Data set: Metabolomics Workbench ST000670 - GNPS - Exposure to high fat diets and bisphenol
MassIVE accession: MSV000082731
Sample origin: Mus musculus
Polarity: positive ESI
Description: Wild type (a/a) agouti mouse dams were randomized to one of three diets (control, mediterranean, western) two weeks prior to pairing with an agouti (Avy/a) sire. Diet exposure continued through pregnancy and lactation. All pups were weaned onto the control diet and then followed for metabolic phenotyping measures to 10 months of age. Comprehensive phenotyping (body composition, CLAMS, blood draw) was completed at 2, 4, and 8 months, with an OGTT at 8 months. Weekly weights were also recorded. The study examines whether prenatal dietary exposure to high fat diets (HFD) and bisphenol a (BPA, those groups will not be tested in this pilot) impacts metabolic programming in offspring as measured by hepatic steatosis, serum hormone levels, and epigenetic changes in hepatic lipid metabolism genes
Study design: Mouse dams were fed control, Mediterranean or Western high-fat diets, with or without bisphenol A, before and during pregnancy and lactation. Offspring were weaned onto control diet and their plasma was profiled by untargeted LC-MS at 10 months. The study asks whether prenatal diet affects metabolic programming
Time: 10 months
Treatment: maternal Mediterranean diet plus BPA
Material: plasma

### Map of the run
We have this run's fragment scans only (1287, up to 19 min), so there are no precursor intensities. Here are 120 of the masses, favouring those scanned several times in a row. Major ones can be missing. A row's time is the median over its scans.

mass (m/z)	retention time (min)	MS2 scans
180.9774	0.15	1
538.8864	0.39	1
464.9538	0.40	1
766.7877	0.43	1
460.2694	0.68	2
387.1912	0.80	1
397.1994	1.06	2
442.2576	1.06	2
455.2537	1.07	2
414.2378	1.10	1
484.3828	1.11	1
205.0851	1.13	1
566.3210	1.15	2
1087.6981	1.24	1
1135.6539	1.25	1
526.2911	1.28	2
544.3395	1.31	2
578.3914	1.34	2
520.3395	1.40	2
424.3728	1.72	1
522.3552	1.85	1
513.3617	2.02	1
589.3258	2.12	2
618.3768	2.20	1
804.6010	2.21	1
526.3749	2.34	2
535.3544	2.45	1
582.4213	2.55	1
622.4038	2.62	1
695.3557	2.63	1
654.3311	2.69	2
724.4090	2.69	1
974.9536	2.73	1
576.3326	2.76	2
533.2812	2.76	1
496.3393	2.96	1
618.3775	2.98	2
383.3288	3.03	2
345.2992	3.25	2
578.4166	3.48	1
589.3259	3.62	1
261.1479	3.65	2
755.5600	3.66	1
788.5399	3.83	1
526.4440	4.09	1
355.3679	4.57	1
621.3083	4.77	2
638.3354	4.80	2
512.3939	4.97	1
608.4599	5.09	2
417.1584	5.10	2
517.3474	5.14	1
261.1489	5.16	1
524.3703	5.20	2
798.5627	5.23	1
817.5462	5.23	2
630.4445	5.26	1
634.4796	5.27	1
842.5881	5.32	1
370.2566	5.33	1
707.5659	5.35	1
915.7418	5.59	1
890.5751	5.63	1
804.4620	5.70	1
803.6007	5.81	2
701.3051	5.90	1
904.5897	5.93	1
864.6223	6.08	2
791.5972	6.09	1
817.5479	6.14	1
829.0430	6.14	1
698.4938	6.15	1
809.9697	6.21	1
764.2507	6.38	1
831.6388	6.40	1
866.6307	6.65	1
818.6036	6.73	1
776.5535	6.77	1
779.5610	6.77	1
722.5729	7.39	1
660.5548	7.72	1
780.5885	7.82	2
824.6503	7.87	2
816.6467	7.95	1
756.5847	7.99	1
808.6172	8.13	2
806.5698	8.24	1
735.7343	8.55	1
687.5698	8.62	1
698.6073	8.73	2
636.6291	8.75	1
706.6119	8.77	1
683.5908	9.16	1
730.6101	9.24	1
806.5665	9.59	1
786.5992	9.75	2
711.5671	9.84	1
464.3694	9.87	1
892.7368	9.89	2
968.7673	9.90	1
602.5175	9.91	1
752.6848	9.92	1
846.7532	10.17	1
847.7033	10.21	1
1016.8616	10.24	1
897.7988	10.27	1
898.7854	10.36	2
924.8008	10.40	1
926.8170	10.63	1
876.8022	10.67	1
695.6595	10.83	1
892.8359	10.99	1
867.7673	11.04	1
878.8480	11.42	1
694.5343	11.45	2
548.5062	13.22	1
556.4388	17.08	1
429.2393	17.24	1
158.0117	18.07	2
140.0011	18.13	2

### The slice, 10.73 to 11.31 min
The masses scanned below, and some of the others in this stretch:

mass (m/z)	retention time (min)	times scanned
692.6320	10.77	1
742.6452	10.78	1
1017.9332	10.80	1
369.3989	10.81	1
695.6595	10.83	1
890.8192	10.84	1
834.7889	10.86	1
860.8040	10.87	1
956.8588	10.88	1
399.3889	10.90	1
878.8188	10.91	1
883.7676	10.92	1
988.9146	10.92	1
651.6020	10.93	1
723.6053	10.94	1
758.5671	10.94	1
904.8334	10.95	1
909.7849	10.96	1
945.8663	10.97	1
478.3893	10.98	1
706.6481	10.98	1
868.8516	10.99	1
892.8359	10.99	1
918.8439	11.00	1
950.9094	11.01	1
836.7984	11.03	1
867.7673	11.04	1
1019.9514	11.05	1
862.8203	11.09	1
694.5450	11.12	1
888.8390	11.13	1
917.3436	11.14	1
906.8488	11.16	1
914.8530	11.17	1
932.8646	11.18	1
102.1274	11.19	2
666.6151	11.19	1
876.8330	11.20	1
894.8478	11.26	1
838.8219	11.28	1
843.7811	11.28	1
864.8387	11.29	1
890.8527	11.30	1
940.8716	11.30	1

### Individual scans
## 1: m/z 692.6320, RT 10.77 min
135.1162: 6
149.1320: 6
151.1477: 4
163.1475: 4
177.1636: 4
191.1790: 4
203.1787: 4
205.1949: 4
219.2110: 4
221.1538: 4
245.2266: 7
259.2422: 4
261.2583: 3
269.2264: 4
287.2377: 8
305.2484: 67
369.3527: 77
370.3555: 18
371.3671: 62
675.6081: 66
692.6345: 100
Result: CE 20:3, C47H78O2, [M+NH4]+; cholesteryl ester by its class-specific fragments.
Peak assignments: 135.1162 C10H15+; 149.1320 C11H17+; 151.1477 C11H19+; 163.1475 C12H19+; 177.1636 C13H21+; 191.1790 C14H23+; 203.1787 C15H23+; 205.1949 C15H25+; 219.2110 C16H27+; 221.1538 C14H21O2+; 245.2266 C18H29+; 259.2422 C19H31+; 261.2583 C19H33+; 269.2264 C20H29+; 287.2377 C20H31O+; 305.2484 C20H33O2+; 369.3527 C27H45+; 371.3671 C27H47+; 675.6081 C47H79O2+ loss of NH3; 692.6345 C47H82NO2+ (precursor)

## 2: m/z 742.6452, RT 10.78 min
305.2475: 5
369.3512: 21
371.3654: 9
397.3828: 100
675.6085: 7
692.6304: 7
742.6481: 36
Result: Tentatively SE 29:1/22:6, CCC=CCC=CCC=CCC=CCC=CCC=CCCC(=O)OC1CCC2(C)C(=CCC3C2CCC2(C)C(C(C)CCC(CC)C(C)C)CCC32)C1 or a related isomer (C51H80O2, [M+NH4]+).
Peak assignments: 305.2475 C20H33O2+; 369.3512 C27H45+; 371.3654 C27H47+; 397.3828 C29H49+; 675.6085 C47H79O2+ loss of C4H5N; 692.6304 C47H82NO2+ loss of C4H2; 742.6481 C51H84NO2+ (precursor)

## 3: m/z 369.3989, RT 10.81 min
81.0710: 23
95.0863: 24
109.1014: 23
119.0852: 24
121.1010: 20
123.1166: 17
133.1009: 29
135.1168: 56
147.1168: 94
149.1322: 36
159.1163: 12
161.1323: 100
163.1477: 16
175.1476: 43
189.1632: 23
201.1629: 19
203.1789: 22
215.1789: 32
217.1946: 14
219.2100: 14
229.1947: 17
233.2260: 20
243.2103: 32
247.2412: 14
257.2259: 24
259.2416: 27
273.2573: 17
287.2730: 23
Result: Low-mass fragments fit 163.1477 C12H19+, 161.1323 C12H17+, 159.1163 C12H15+, 149.1322 C11H17+, 147.1168 C11H15+, 135.1168 C10H15+, 133.1009 C10H13+, 123.1166 C9H15+, 121.1010 C9H13+, 119.0852 C9H11+, 109.1014 C8H13+, 95.0863 C7H11+.

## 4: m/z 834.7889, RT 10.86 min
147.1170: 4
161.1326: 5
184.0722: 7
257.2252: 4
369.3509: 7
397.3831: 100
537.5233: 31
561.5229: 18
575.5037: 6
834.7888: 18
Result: Tentative composition C53H104NO5+.
Peak assignments: 147.1170 C11H15+; 161.1326 C12H17+; 257.2252 C19H29+; 369.3509 C27H45+; 397.3831 C29H49+; 537.5233 C35H69O3+; 561.5229 C37H69O3+; 834.7888 C53H104NO5+ (precursor)

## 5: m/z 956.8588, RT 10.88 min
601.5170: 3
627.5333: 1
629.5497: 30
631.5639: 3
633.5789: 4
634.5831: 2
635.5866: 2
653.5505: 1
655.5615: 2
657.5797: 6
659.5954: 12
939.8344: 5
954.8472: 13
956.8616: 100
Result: Ion formula C61H114NO6+; adduct and structure open.
Peak assignments: 601.5170 C39H69O4+; 627.5333 C41H71O4+; 629.5497 C41H73O4+; 631.5639 C41H75O4+; 633.5789 C41H77O4+; 655.5615 C43H75O4+; 657.5797 C43H77O4+; 659.5954 C43H79O4+; 939.8344 C61H111O6+ loss of NH3; 956.8616 C61H114NO6+ (precursor)

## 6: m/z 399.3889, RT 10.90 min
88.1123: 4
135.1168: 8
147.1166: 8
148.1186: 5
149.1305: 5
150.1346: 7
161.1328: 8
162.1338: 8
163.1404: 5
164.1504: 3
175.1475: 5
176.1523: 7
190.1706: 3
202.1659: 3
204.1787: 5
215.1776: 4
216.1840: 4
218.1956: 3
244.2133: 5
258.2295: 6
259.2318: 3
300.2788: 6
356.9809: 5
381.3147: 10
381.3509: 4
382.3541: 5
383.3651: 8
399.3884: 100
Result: Low-mass fragments fit 161.1328 C12H17+, 147.1166 C11H15+, 135.1168 C10H15+, 88.1123 C5H14N+.

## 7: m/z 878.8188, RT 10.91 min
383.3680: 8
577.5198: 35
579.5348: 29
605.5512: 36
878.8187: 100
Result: [M+NH4]+ of TG 52:1, C55H104O6 (rule-based lipid annotation). Only the total of carbons and double bonds is known.
Peak assignments: 383.3680 C28H47+; 577.5198 C37H69O4+; 579.5348 C37H71O4+; 605.5512 C39H73O4+; 878.8187 C55H108NO6+ (precursor)

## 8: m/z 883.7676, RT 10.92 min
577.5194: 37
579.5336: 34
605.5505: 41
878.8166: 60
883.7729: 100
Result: Elutes with scan 7, and together they fit one molecule, C55H104O6, as [M+NH4]+ there and [M+Na]+ here. So this ion is probably C55H104NaO6+.

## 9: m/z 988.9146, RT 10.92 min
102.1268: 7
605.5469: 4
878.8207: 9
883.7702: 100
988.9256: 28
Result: Tentative composition C63H120NO6+. What was isolated is the M+2 isotope of that ion.

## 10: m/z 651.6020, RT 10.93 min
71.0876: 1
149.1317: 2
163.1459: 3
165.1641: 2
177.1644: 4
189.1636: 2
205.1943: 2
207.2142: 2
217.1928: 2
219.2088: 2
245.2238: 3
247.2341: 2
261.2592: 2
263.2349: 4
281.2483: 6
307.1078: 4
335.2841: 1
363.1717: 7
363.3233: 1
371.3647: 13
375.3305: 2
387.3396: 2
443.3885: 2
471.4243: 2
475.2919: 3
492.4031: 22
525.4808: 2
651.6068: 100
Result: Low-mass fragments fit 165.1641 C12H21+.

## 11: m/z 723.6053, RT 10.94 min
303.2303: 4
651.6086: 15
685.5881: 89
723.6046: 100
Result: Tentative composition C49H80NaO2+. A better scan would help confirm this.

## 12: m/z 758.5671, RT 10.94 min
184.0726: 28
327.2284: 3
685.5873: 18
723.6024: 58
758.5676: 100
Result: Ion formula C42H81NO8P+; adduct and structure open.

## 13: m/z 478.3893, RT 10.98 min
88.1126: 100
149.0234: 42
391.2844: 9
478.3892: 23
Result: Tentative composition C29H52NO4+.
Peak assignments: 88.1126 C5H14N+; 149.0234 C8H5O3+; 391.2844 C24H39O4+ loss of C5H13N; 478.3892 C29H52NO4+ (precursor)

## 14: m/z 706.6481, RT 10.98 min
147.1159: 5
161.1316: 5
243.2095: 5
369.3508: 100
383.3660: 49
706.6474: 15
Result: Lipid: CE 21:3 (C48H80O2, [M+NH4]+).
Peak assignments: 147.1159 C11H15+; 161.1316 C12H17+; 243.2095 C18H27+; 369.3508 C27H45+; 383.3660 C28H47+; 706.6474 C48H84NO2+ (precursor)

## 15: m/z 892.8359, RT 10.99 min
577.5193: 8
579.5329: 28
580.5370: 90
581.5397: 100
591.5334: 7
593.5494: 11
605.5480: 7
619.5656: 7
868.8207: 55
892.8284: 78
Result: Tentative composition C56H110NO6+. A better scan would help confirm this.

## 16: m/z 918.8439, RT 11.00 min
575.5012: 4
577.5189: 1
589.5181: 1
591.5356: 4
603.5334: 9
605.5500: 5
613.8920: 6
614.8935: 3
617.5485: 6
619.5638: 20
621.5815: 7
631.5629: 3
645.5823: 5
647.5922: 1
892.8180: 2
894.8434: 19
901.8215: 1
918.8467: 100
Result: Ion formula C58H112NO6+; adduct and structure open. Class: Glycerolipids.
Peak assignments: 575.5012 C37H67O4+; 577.5189 C37H69O4+; 589.5181 C38H69O4+; 591.5356 C38H71O4+; 603.5334 C39H71O4+; 605.5500 C39H73O4+; 617.5485 C40H73O4+; 619.5638 C40H75O4+; 621.5815 C40H77O4+; 631.5629 C41H75O4+; 645.5823 C42H77O4+; 647.5922 C42H79O4+; 901.8215 C58H109O6+ loss of NH3; 918.8467 C58H112NO6+ (precursor)

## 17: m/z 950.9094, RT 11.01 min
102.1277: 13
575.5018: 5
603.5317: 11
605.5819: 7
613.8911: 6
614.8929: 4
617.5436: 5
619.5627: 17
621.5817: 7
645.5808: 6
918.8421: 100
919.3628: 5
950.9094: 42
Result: Tentative composition C60H120NO6+. Some main peaks are unassigned, so the spectrum may be mixed.

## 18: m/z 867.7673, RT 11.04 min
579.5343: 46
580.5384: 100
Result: Tentative composition C53H103O8+.
Peak assignments: 579.5343 C37H71O4+

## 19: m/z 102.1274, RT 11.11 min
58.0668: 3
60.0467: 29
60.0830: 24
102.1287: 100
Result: Tentative composition C6H16N+. Possibly formed in the source.

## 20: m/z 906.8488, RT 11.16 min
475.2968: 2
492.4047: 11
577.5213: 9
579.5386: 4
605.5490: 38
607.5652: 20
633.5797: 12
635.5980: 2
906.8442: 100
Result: Ion formula C57H112NO6+; adduct and structure open.
Peak assignments: 492.4047 C30H54NO4+; 577.5213 C37H69O4+; 605.5490 C39H73O4+; 607.5652 C39H75O4+; 633.5797 C41H77O4+; 635.5980 C41H79O4+; 906.8442 C57H112NO6+ (precursor)

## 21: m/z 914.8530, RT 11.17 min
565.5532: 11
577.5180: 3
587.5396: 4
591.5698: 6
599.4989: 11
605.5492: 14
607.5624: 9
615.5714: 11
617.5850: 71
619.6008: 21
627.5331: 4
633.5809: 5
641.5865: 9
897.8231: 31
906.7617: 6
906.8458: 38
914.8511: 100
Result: Tentative composition C59H112NO5+.
Peak assignments: 565.5532 C37H73O3+; 577.5180 C37H69O4+; 587.5396 C39H71O3+; 591.5698 C39H75O3+; 605.5492 C39H73O4+; 607.5624 C39H75O4+; 615.5714 C41H75O3+; 617.5850 C41H77O3+; 619.6008 C41H79O3+; 633.5809 C41H77O4+; 641.5865 C43H77O3+; 897.8231 C59H109O5+ loss of NH3; 914.8511 C59H112NO5+ (precursor)

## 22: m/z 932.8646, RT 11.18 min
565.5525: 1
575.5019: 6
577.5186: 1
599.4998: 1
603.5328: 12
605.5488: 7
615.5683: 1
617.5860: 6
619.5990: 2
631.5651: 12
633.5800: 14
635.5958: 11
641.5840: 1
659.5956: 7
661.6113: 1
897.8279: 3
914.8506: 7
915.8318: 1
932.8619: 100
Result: Ion formula C59H114NO6+; adduct and structure open.
Peak assignments: 565.5525 C37H73O3+; 575.5019 C37H67O4+; 577.5186 C37H69O4+; 603.5328 C39H71O4+; 605.5488 C39H73O4+; 615.5683 C41H75O3+; 617.5860 C41H77O3+; 619.5990 C41H79O3+; 631.5651 C41H75O4+; 633.5800 C41H77O4+; 635.5958 C41H79O4+; 659.5956 C43H79O4+; 661.6113 C43H81O4+; 897.8279 C59H109O5+ loss of H2O + NH3; 914.8506 C59H112NO5+ loss of H2O; 915.8318 C59H111O6+ loss of NH3; 932.8619 C59H114NO6+ (precursor)

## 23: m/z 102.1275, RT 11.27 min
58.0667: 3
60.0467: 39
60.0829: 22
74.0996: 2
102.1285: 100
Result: Tentative composition C6H16N+.

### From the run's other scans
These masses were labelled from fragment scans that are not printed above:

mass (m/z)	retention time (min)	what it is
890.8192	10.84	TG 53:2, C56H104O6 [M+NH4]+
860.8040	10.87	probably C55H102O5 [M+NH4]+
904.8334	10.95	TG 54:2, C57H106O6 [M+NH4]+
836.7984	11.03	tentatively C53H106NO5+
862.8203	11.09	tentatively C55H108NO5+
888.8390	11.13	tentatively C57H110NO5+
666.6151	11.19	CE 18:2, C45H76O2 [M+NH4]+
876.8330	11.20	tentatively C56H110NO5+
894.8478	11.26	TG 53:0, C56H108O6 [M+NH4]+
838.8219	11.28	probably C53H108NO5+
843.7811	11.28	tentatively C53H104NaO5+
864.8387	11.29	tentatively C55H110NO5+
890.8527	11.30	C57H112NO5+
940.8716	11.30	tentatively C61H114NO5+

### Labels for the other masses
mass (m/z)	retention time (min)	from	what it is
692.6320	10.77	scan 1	CE 20:3, C47H78O2 [M+NH4]+
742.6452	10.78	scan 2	tentatively SE 29:1/22:6 or an isomer, C51H80O2 [M+NH4]+
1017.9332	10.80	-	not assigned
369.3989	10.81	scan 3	not assigned
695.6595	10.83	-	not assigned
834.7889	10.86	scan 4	tentatively C53H104NO5+
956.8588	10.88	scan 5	C61H114NO6+
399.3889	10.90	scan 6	not assigned
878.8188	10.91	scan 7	TG 52:1, C55H104O6 [M+NH4]+
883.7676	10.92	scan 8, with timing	probably [M+Na]+ of the molecule that gives 878.8188 (TG 52:1)
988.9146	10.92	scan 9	perhaps an isotope peak of C63H120NO6+
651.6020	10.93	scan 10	not assigned
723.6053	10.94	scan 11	tentatively C49H80NaO2+
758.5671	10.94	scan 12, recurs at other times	probably C42H81NO8P+ (perhaps background, or a peak's tail)
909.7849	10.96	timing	probably [M+Na]+ of the molecule that gives 904.8334 (TG 54:2)
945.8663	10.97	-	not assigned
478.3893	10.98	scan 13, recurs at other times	tentatively C29H52NO4+ (perhaps background, or a peak's tail)
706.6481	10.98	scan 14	CE 21:3, C48H80O2 [M+NH4]+
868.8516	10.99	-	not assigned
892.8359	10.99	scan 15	tentatively C56H110NO6+
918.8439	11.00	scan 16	C58H112NO6+
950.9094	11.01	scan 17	tentatively C60H120NO6+ (the spectrum may be mixed)
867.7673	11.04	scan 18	tentatively C53H103O8+
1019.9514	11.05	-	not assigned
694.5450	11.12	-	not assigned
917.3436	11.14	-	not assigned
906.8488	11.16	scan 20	C57H112NO6+
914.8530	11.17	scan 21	tentatively C59H112NO5+
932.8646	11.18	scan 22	C59H114NO6+
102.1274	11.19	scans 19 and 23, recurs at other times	tentatively C6H16N+ (perhaps background, or a peak's tail)

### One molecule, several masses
- At 10.91 min, 2 masses probably come from one molecule, TG 52:1 (C55H104O6): 878.8188 [M+NH4]+ and 883.7676 [M+Na]+.
- At 10.95 min, 2 masses probably come from one molecule, TG 54:2 (C57H106O6): 904.8334 [M+NH4]+ and 909.7849 [M+Na]+.